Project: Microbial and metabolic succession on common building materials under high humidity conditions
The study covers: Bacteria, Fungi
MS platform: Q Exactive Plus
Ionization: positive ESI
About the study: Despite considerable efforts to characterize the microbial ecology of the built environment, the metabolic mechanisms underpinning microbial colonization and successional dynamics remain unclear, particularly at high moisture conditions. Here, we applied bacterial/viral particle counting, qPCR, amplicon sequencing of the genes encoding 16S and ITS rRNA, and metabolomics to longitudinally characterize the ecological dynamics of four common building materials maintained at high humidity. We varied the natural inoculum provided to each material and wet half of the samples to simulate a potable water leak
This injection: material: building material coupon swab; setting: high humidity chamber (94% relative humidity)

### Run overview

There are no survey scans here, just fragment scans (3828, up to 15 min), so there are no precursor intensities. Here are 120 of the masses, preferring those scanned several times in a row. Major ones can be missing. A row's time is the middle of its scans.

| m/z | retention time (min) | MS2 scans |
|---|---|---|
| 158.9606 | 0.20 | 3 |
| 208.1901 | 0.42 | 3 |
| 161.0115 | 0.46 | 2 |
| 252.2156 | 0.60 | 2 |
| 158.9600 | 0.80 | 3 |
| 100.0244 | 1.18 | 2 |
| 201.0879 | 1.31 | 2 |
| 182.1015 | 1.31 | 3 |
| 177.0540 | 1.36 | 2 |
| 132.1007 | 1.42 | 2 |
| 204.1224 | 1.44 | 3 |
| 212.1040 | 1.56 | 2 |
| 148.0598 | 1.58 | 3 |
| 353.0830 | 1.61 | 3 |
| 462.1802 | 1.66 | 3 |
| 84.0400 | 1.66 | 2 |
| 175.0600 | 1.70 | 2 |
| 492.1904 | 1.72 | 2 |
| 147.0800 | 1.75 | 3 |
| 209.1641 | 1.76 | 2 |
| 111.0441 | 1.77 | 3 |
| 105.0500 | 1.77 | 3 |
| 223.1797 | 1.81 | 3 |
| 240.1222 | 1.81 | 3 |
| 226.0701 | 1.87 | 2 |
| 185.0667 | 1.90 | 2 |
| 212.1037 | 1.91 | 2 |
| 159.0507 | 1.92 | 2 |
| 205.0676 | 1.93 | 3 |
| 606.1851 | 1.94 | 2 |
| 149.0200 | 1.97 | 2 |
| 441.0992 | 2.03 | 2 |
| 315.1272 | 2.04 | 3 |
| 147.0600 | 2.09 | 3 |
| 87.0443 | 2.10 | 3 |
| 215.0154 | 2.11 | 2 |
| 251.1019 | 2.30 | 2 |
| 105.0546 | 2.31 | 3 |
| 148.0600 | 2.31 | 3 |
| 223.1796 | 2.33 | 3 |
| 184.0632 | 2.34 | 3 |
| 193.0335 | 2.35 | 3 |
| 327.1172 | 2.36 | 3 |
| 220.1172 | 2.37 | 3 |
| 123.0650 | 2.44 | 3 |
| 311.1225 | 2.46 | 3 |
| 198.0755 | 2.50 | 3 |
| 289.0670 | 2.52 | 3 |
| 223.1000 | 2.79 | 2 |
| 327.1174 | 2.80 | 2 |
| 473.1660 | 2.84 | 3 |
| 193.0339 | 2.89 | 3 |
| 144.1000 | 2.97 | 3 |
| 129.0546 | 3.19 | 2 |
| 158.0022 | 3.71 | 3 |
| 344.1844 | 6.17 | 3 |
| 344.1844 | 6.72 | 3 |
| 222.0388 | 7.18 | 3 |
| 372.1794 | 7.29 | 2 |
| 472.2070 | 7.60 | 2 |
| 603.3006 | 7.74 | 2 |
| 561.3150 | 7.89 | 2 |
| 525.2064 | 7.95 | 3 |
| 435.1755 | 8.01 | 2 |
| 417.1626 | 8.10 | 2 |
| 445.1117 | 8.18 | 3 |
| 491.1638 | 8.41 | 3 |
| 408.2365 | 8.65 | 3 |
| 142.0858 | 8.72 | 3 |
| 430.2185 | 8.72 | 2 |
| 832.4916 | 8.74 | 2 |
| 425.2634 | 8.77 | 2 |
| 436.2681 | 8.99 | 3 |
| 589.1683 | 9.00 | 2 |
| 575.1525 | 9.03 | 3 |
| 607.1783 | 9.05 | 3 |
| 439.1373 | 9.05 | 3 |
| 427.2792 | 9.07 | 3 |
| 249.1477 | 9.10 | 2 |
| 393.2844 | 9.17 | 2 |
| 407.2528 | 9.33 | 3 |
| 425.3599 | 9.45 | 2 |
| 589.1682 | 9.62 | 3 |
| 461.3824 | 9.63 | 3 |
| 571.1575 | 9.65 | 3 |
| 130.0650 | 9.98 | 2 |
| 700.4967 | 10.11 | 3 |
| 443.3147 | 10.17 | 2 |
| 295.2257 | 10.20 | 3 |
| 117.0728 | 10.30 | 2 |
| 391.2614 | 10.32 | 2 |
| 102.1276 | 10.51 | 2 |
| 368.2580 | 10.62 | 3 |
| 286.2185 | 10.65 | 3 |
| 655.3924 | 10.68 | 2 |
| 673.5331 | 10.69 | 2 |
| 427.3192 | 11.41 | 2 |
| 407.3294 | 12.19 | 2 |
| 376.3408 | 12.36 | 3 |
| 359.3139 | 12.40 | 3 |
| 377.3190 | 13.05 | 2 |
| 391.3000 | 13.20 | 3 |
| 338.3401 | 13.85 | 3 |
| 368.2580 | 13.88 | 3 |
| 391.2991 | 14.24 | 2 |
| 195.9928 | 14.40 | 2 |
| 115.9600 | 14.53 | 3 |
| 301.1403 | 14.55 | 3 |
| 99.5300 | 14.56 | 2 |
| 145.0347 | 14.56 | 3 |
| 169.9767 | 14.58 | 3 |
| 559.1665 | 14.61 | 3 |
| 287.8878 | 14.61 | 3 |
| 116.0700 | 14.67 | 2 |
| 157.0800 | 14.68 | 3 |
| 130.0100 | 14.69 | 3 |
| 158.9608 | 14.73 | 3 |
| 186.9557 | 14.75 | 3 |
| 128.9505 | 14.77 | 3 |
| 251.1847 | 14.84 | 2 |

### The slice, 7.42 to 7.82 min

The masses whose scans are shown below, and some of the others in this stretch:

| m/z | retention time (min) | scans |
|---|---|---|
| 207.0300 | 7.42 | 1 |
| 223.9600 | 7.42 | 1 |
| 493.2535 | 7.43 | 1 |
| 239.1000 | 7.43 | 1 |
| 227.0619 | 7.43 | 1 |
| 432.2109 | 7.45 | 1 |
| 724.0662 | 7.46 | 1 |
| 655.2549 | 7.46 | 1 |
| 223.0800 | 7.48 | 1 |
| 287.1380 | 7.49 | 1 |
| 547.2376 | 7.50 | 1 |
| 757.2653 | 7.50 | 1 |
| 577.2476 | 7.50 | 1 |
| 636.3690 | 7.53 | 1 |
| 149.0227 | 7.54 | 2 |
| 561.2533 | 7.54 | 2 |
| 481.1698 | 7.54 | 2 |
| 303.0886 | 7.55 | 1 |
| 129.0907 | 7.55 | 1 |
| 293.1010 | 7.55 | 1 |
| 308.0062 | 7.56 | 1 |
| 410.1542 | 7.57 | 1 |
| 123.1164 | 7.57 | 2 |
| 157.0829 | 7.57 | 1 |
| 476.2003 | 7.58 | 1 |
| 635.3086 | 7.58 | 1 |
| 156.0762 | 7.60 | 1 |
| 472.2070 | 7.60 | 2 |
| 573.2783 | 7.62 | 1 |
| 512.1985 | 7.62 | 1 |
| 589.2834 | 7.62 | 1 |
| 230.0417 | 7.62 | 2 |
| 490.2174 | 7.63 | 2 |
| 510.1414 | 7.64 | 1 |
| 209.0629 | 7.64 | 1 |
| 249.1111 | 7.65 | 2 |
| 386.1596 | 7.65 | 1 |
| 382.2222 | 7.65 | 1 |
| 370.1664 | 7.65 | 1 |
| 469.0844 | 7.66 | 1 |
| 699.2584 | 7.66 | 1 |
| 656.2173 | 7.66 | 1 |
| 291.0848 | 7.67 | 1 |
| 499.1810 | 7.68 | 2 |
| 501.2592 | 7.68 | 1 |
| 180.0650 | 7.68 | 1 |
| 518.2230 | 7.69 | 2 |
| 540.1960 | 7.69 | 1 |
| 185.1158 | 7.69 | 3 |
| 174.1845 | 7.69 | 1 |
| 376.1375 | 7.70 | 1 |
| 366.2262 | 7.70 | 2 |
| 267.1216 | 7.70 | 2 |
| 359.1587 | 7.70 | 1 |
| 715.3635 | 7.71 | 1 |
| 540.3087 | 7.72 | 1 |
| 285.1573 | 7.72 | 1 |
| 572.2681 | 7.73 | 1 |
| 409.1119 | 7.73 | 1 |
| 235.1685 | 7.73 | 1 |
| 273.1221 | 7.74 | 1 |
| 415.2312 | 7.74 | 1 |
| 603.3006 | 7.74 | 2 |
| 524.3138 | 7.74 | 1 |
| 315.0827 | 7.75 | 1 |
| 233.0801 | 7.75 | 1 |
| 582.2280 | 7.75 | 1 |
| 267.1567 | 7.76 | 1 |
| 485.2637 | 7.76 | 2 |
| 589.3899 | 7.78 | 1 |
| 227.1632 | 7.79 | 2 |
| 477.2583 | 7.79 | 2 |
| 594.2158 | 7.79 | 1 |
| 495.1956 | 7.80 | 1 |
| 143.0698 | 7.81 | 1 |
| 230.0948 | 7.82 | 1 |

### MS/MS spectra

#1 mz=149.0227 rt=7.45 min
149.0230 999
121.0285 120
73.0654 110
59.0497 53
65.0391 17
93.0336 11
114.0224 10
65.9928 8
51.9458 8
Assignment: Composition C8H5O3+; not identified further. May be an in-source fragment.

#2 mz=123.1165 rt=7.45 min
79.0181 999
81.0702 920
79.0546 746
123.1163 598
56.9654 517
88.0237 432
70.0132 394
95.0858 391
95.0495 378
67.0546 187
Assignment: Tentative composition C9H15+. May be an in-source fragment.

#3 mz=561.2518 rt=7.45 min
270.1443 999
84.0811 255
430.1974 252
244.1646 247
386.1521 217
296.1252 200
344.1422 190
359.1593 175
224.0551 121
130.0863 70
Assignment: Fragments with one fitting formula: 130.0863 C6H12NO2+, 84.0811 C5H10N+. Possible markers: 84.0811 (lysine or pipecolate immonium). Formula: undetermined. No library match.

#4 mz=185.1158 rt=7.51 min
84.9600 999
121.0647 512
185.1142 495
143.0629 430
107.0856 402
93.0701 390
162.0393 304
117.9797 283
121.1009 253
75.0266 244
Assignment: Composition C10H17O3+; not identified further. This scan alone may not settle the call.

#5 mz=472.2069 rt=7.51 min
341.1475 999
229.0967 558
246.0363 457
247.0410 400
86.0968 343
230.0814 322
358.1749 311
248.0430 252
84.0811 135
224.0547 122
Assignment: Fragments with one fitting formula: 86.0968 C5H12N+, 84.0811 C5H10N+. Possible markers: 86.0968 (leucine or isoleucine immonium). Formula candidates: C24H30N3O7+, score 0.11. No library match.

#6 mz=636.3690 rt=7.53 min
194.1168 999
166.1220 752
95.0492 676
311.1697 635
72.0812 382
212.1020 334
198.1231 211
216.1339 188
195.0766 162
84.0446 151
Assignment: Fragments with one fitting formula: 95.0492 C6H7O+, 84.0446 C4H6NO+, 72.0812 C4H10N+. Possible markers: 84.0446 (glutamate or glutamine fragment). Formula: undetermined. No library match.

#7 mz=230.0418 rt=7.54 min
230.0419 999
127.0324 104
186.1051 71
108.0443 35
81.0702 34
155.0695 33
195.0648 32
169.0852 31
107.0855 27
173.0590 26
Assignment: Composition C10H9NNaO4+; not identified further. This ion alone may not settle the call.

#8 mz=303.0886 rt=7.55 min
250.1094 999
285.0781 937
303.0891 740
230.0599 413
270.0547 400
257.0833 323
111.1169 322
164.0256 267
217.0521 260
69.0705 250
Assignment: Ion C16H16ClN2O2+, likely [M+H]+ of C16H15ClN2O2; structure open. Confidence 0.90.
Structure candidates for C16H15ClN2O2 [M+H]+, most likely first: 8-Chlororugulovasine A, CNC1Cc2c[nH]c3c(Cl)ccc(c23)C12C=C(C)C(=O)O2 0.49 | not listed 0.51
Peak assignments: m/z 69.0705 C5H9+ | m/z 164.0256 C9H7ClN+ (loss of C7H9NO2) | m/z 217.0521 C12H10ClN2+ (loss of C4H6O2) | m/z 230.0599 C13H11ClN2+• | m/z 250.1094 C16H14N2O+• | m/z 257.0833 C15H14ClN2+ (loss of CH2O2) | m/z 270.0547 C15H11ClN2O+• | m/z 285.0781 C16H14ClN2O+ (loss of H2O) | m/z 303.0891 precursor

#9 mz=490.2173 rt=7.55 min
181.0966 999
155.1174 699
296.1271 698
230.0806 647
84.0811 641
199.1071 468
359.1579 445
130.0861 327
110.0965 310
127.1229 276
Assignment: Fragments with one fitting formula: 127.1229 C7H15N2+, 110.0965 C7H12N+, 84.0811 C5H10N+. Possible markers: 84.0811 (lysine or pipecolate immonium). Formula: undetermined. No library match.

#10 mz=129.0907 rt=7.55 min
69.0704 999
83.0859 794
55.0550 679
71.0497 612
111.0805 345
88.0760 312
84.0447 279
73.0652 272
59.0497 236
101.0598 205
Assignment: Ion C7H13O2+, likely [M+H]+ of C7H12O2; structure open. Confidence 0.92.
Peak assignments: m/z 55.0550 C4H7+ (loss of C3H6O2) | m/z 59.0497 C3H7O+ (loss of C4H6O) | m/z 69.0704 C5H9+ (loss of C2H4O2) | m/z 71.0497 C4H7O+ (loss of C3H6O) | m/z 73.0652 C4H9O+ (loss of C3H4O) | m/z 83.0859 C6H11+ (loss of CH2O2) | m/z 101.0598 C5H9O2+ (loss of C2H4) | m/z 111.0805 C7H11O+ (loss of H2O)

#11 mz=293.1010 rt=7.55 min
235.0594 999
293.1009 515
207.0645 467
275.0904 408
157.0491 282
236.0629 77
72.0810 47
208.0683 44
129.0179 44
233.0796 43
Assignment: Ion C15H17O6+, likely [M+H]+ of C15H16O6; structure open. Confidence 0.95.
Structure candidates for C15H16O6 [M+H]+, most likely first: LL-Z1640-6, COc1cc(O)c2c(=O)oc(CC(O)CC(C)=O)cc2c1 0.12 | Lunatinin C/D, CC(=O)CC(O)Cc1cc2cc(O)c(C)c(O)c2c(=O)o1 0.06 | not listed 0.82
Peak assignments: m/z 129.0179 C5H5O4+ (loss of C10H12O2) | m/z 157.0491 C7H9O4+ (loss of C8H8O2) | m/z 207.0645 C11H11O4+ (loss of C4H6O2) | m/z 233.0796 C13H13O4+ (loss of C2H4O2) | m/z 235.0594 C12H11O5+ (loss of C3H6O) | m/z 275.0904 C15H15O5+ (loss of H2O) | m/z 293.1009 precursor

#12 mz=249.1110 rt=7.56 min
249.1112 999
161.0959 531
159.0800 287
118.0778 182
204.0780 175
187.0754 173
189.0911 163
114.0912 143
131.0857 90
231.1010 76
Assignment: Composition C14H17O4+; not identified further. Confidence 1.00.
Peak assignments: m/z 118.0778 C9H10+• | m/z 131.0857 C10H11+ (loss of C4H6O4) | m/z 159.0800 C11H11O+ (loss of C3H6O3) | m/z 161.0959 C11H13O+ (loss of C3H4O3) | m/z 187.0754 C12H11O2+ (loss of C2H6O2) | m/z 189.0911 C12H13O2+ (loss of C2H4O2) | m/z 204.0780 C12H12O3+• | m/z 231.1010 C14H15O3+ (loss of H2O) | m/z 249.1112 precursor

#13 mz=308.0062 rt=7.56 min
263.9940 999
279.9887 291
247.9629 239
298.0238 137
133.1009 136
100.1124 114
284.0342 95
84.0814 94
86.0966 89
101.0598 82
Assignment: Fragments with one fitting formula: 101.0598 C5H9O2+, 100.1124 C6H14N+, 86.0966 C5H12N+, 84.0814 C5H10N+. Formula: undetermined. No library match.

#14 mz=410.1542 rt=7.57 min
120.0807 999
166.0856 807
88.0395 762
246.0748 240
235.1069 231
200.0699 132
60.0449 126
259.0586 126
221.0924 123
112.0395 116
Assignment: Ion C18H24N3O8+, likely [M+H]+ of C18H23N3O8; structure open. Confidence 0.97.
Structure candidates for C18H23N3O8 [M+H]+, most likely first: CC(=O)NC(CO)C(=O)NC(CC(=O)O)C(=O)NC(Cc1ccccc1)C(=O)O (in silico) 0.12 | Glu-Asp-Phe, NC(CCC(=O)O)C(=O)NC(CC(=O)O)C(=O)NC(Cc1ccccc1)C(=O)O 0.04 | not listed 0.84
Peak assignments: m/z 60.0449 C2H6NO+ | m/z 88.0395 C3H6NO2+ | m/z 112.0395 C5H6NO2+ | m/z 120.0807 C8H10N+ | m/z 166.0856 C9H12NO2+ | m/z 200.0699 C12H10NO2+ | m/z 221.0924 C11H13N2O3+ (loss of C7H11NO5) | m/z 235.1069 C12H15N2O3+ (loss of C6H9NO5) | m/z 246.0748 C13H12NO4+ (loss of C5H12N2O4)

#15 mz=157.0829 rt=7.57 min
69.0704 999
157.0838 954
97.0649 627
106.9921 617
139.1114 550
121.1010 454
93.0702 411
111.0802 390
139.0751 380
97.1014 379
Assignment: Composition C6H14NaO3+; not identified further. This ion alone may not settle the call. Much of the strong signal is not assigned to this ion.

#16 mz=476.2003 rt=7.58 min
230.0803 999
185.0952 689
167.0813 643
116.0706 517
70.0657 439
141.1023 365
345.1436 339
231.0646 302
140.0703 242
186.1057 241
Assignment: Reads as siloxane background ion. This scan alone may not settle the call. Confidence 0.84.

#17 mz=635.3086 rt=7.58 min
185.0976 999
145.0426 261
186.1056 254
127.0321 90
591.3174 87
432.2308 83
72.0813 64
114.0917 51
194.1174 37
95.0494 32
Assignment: Fragments with one fitting formula: 114.0917 C6H12NO+, 72.0813 C4H10N+. Formula: undetermined. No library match.

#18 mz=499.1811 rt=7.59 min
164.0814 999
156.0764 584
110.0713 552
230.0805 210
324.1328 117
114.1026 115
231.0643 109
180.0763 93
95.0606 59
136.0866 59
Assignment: Fragments with one fitting formula: 156.0764 C6H10N3O2+, 136.0866 C7H10N3+, 114.1026 C5H12N3+, 95.0606 C5H7N2+. Formula candidates: C24H27N4O8+, score 0.09. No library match.

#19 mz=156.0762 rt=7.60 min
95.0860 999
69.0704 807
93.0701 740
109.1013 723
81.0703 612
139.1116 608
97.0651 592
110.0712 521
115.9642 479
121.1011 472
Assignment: Neutral losses: CH2O2 to 110.0712. Fragments with one fitting formula: 110.0712 C5H8N3+. Possible markers: 110.0712 (histidine immonium). Formula: undetermined. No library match.

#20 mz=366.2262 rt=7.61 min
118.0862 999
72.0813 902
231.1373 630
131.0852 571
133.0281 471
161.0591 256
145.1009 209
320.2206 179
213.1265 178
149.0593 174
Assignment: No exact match. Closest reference: Berkedrimane B, CC(=O)NC(C(=O)OC1CCC(C)(C)C2CC=C3C(=O)OCC3(O)C12C)C(C)C ([M+H]+ 408.2381), shifted by -42.0106 (-C2H2O). (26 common, 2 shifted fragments) Likely C20H31NO5, observed as [M+H]+. The scaffold is a hypothesis.
Peak assignments: m/z 72.0813 C4H10N+ | m/z 118.0862 C5H12NO2+ | m/z 131.0852 C10H11+ | m/z 133.0281 C8H5O2+ | m/z 145.1009 C11H13+ | m/z 149.0593 C9H9O2+ | m/z 161.0591 C10H9O2+ | m/z 231.1373 C15H19O2+ (loss of C5H13NO3)

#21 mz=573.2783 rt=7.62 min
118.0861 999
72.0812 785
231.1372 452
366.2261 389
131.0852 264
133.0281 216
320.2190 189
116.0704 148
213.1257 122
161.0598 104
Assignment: Fragments with one fitting formula: 131.0852 C10H11+, 118.0861 C5H12NO2+, 116.0704 C5H10NO2+, 72.0812 C4H10N+. Formula candidates: C30H41N2O9+, score 0.24. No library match.

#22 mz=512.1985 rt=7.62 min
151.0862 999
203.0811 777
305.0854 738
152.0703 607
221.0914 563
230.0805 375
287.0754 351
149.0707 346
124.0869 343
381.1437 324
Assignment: Formula: undetermined. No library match.

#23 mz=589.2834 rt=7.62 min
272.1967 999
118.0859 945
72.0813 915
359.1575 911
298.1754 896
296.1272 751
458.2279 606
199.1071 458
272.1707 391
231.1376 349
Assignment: Fragments with one fitting formula: 118.0859 C5H12NO2+, 72.0813 C4H10N+. Formula: undetermined. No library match.

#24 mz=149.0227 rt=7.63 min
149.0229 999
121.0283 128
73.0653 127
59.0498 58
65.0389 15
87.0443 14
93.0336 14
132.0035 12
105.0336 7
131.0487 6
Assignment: Composition C8H5O3+; not identified further. This scan alone may not settle the call.

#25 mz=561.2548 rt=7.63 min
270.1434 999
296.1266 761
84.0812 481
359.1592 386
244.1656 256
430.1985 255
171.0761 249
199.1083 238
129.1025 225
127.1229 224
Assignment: Fragments with one fitting formula: 171.0761 C7H11N2O3+, 129.1025 C6H13N2O+, 127.1229 C7H15N2+, 84.0812 C5H10N+. Possible markers: 84.0812 (lysine or pipecolate immonium). Formula: undetermined. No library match.

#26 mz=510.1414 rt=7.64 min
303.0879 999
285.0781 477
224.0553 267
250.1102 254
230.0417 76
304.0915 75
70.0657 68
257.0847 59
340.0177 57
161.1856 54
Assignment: Fragments with one fitting formula: 70.0657 C4H8N+. Formula candidates: C23H28NO10S+, score 0.35. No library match.

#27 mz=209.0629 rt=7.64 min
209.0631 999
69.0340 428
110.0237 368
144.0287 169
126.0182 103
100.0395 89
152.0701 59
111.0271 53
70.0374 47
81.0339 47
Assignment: Composition C10H10NO4+; not identified further. What was isolated is the M+1 isotope of that ion. Confidence 0.92.

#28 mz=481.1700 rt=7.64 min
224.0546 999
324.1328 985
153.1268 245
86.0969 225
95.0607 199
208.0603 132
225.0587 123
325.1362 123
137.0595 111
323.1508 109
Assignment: Fragments with one fitting formula: 95.0607 C5H7N2+, 86.0969 C5H12N+. Possible markers: 86.0969 (leucine or isoleucine immonium). Formula candidates: C24H25N4O7+, score 0.09. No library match.

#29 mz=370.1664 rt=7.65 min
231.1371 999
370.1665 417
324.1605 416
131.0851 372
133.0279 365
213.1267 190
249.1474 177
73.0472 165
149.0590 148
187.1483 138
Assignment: Composition C18H28NO5S+; not identified further. Confidence 0.94.
Peak assignments: m/z 131.0851 C10H11+ | m/z 133.0279 C8H5O2+ | m/z 149.0590 C9H9O2+ | m/z 187.1483 C14H19+ (loss of C4H9NO5S) | m/z 213.1267 C15H17O+ | m/z 231.1371 C15H19O2+ (loss of C3H9NO3S) | m/z 249.1474 C15H21O3+ (loss of C3H7NO2S) | m/z 370.1665 precursor

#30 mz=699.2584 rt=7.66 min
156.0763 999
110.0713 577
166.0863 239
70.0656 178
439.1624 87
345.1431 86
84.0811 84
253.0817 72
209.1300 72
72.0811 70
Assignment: Fragments with one fitting formula: 156.0763 C6H10N3O2+, 84.0811 C5H10N+, 72.0811 C4H10N+, 70.0656 C4H8N+. Possible markers: 70.0656 (proline immonium). Formula: undetermined. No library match.

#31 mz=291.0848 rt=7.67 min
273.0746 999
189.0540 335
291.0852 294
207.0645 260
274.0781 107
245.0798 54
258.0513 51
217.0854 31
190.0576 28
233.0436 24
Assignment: Ion C15H15O6+, likely [M+H]+ of C15H14O6; structure open. Confidence 0.99.
Peak assignments: m/z 189.0540 C11H9O3+ (loss of C4H6O3) | m/z 207.0645 C11H11O4+ (loss of C4H4O2) | m/z 245.0798 C14H13O4+ (loss of CH2O2) | m/z 273.0746 C15H13O5+ (loss of H2O) | m/z 291.0852 precursor

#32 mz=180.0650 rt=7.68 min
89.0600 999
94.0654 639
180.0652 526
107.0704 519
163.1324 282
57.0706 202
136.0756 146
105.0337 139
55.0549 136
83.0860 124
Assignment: Ion C9H10NO3+, likely [M+H]+ of C9H9NO3; structure open.

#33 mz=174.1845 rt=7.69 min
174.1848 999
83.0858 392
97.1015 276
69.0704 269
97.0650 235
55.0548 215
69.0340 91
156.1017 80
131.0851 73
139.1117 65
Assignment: Ion C10H24NO+, likely [M+H]+ of C10H23NO; structure open. Confidence 0.92.
Structure candidates for C10H23NO [M+H]+, most likely first: 10-aminodecan-5-ol, CCCCC(O)CCCCCN 0.12 | CCNCCCCCCC(C)O (in silico) 0.06 | CCCC(N)(CCC)CCCO (in silico) 0.03 | not listed 0.79
Peak assignments: m/z 55.0548 C4H7+ | m/z 69.0704 C5H9+ | m/z 83.0858 C6H11+ | m/z 97.1015 C7H13+ | m/z 174.1848 precursor

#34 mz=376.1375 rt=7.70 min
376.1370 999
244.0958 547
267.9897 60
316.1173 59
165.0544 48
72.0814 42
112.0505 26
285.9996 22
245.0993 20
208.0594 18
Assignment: Tentative composition C19H22NO7+. Confidence 0.73.
Peak assignments: m/z 72.0814 C4H10N+ | m/z 165.0544 C9H9O3+ | m/z 244.0958 C14H14NO3+ (loss of C5H8O4) | m/z 316.1173 C17H18NO5+ (loss of C2H4O2) | m/z 376.1370 precursor

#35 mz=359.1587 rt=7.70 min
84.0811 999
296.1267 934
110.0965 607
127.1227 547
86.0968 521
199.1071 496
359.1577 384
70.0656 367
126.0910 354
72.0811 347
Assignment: Formula candidates: C19H23N2O5+, score 0.70. If right, neutral C19H22N2O5, [M+H]+. Under C19H23N2O5+: assigned product ions: 296.1267 C18H18NO3+, 199.1071 C9H15N2O3+, 127.1227 C7H15N2+, 126.0910 C7H12NO+, 110.0965 C7H12N+, 86.0968 C5H12N+, 84.0811 C5H10N+, 72.0811 C4H10N+, 70.0656 C4H8N+. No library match.

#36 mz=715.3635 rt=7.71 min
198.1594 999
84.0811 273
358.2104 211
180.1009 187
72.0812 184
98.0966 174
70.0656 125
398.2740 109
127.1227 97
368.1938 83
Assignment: Fragments with one fitting formula: 127.1227 C7H15N2+, 98.0966 C6H12N+, 84.0811 C5H10N+, 72.0812 C4H10N+, 70.0656 C4H8N+. Possible markers: 84.0811 (lysine or pipecolate immonium). Formula: undetermined. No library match.

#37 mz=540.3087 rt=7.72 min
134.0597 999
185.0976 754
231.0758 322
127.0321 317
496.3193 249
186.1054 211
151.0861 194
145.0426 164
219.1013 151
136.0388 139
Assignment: Neutral losses: CO2 to 496.3193. Formula: undetermined. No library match.

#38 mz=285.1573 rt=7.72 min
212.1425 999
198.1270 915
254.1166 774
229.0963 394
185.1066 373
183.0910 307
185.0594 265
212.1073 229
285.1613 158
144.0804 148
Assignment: Ion C17H21N2O2+, likely [M+H]+ of C17H20N2O2; structure open. Confidence 0.96.
Structure candidates for C17H20N2O2 [M+H]+, most likely first: Penipaline A, CC(C)=CCc1cccc2c3c([nH]c12)CNC(C(=O)O)C3 0.36 | CC(C)=CC1c2cccc3[nH]cc(c23)CC(C(=O)O)N1C (in silico) 0.04 | not listed 0.60
Peak assignments: m/z 144.0804 C10H10N+ (loss of C7H11NO2) | m/z 183.0910 C12H11N2+ (loss of C5H10O2) | m/z 185.0594 C12H9O2+ (loss of C5H12N2) | m/z 185.1066 C12H13N2+ (loss of C5H8O2) | m/z 198.1270 C14H16N+ (loss of C3H5NO2) | m/z 212.1073 C14H14NO+ (loss of C3H7NO) | m/z 212.1425 C15H18N+ (loss of C2H3NO2) | m/z 229.0963 C13H13N2O2+ (loss of C4H8) | m/z 254.1166 C16H16NO2+ (loss of CH5N) | m/z 285.1613 precursor

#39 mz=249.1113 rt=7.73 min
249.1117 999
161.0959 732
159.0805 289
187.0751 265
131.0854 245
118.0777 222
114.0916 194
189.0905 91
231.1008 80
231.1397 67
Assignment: Composition C14H17O4+; not identified further. Confidence 0.99.
Peak assignments: m/z 118.0777 C9H10+• | m/z 131.0854 C10H11+ (loss of C4H6O4) | m/z 159.0805 C11H11O+ (loss of C3H6O3) | m/z 161.0959 C11H13O+ (loss of C3H4O3) | m/z 187.0751 C12H11O2+ (loss of C2H6O2) | m/z 189.0905 C12H13O2+ (loss of C2H4O2) | m/z 231.1008 C14H15O3+ (loss of H2O) | m/z 249.1117 precursor

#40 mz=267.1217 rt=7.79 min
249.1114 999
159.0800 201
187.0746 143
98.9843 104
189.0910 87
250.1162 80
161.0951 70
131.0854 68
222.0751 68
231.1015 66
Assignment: Ion C14H19O5+, likely [M+H]+ of C14H18O5; structure open. Confidence 0.92.
Peak assignments: m/z 131.0854 C10H11+ (loss of C4H8O5) | m/z 159.0800 C11H11O+ (loss of C3H8O4) | m/z 161.0951 C11H13O+ (loss of C3H6O4) | m/z 187.0746 C12H11O2+ | m/z 189.0910 C12H13O2+ (loss of C2H6O3) | m/z 231.1015 C14H15O3+ (loss of 2 H2O) | m/z 249.1114 C14H17O4+ (loss of H2O)

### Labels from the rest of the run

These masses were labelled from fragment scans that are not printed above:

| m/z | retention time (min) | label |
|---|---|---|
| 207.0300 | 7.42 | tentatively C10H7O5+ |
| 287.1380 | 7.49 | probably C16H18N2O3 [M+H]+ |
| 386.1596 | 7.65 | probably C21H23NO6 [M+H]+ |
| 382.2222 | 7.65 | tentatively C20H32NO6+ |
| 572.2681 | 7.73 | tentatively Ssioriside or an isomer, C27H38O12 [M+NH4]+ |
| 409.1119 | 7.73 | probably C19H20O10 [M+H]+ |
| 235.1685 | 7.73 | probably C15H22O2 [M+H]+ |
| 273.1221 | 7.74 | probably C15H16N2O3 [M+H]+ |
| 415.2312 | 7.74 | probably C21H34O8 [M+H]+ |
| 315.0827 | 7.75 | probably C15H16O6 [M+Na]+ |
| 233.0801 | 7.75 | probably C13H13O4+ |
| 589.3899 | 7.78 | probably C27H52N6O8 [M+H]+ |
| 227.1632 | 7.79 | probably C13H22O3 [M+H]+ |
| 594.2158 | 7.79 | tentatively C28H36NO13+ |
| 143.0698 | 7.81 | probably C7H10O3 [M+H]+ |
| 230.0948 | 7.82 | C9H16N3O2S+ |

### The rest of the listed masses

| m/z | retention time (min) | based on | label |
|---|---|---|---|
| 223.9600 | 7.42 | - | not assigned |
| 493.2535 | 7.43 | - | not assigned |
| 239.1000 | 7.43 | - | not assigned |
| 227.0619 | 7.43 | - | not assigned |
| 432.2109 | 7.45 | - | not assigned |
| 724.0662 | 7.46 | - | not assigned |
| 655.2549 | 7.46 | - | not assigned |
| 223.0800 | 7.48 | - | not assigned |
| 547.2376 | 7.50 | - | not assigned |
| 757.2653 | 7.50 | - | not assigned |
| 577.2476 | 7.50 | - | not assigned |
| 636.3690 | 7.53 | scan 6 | not assigned |
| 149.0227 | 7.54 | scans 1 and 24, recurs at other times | probably C8H5O3+ (perhaps background, or a peak's tail) |
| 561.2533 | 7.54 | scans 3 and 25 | not assigned |
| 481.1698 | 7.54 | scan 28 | not assigned |
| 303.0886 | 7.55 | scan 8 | probably C16H15ClN2O2 [M+H]+ |
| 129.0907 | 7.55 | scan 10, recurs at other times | probably C7H12O2 [M+H]+ (perhaps background, or a peak's tail) |
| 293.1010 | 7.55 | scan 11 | probably C15H16O6 [M+H]+ |
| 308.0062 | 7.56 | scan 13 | not assigned |
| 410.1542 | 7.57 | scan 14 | probably C18H23N3O8 [M+H]+ |
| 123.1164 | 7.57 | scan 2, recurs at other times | tentatively C9H15+ (perhaps background, or a peak's tail) |
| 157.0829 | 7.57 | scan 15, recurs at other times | probably C6H14NaO3+ (the spectrum may be mixed) (perhaps background, or a peak's tail) |
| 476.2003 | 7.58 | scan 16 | probably a siloxane background ion |
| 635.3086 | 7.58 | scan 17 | not assigned |
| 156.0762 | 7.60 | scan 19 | not assigned |
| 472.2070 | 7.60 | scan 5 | not assigned |
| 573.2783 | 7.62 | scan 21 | not assigned |
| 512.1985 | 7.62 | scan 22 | not assigned |
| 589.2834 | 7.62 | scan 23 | not assigned |
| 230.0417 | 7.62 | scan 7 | probably C10H9NNaO4+ |
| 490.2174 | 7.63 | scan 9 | not assigned |
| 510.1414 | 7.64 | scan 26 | not assigned |
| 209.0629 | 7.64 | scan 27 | perhaps an isotope peak of C10H10NO4+ |
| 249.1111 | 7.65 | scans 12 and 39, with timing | probably [M+H-H2O]+ of the molecule that gives 267.1216 (C14H18O5) |
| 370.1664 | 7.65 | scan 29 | C18H28NO5S+ |
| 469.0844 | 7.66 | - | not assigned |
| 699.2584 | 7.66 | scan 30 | not assigned |
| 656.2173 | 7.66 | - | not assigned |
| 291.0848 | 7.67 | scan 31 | probably C15H14O6 [M+H]+ |
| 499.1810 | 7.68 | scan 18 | not assigned |
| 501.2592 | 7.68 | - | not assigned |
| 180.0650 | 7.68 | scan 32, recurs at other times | probably C9H9NO3 [M+H]+ (perhaps background, or a peak's tail) |
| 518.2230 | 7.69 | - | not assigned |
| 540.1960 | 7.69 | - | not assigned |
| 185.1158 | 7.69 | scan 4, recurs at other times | probably C10H17O3+ (perhaps background, or a peak's tail) |
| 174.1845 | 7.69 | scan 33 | probably C10H23NO [M+H]+ |
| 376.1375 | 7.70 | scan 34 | tentatively C19H22NO7+ |
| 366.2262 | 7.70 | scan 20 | probably C20H31NO5 [M+H]+ |
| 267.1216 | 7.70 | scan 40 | probably C14H18O5 [M+H]+ |
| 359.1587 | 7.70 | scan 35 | not assigned |
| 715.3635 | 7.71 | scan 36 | not assigned |
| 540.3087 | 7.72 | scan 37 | not assigned |
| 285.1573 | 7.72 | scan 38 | probably C17H20N2O2 [M+H]+ |
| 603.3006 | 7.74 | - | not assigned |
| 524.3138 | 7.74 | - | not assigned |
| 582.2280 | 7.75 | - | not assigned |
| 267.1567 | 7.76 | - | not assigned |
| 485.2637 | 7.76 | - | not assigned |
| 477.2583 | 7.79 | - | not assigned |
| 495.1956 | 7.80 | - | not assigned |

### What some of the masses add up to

- At 7.70 min, 2 masses probably come from one molecule, C14H18O5: 267.1216 [M+H]+ and 249.1111 [M+H-H2O]+.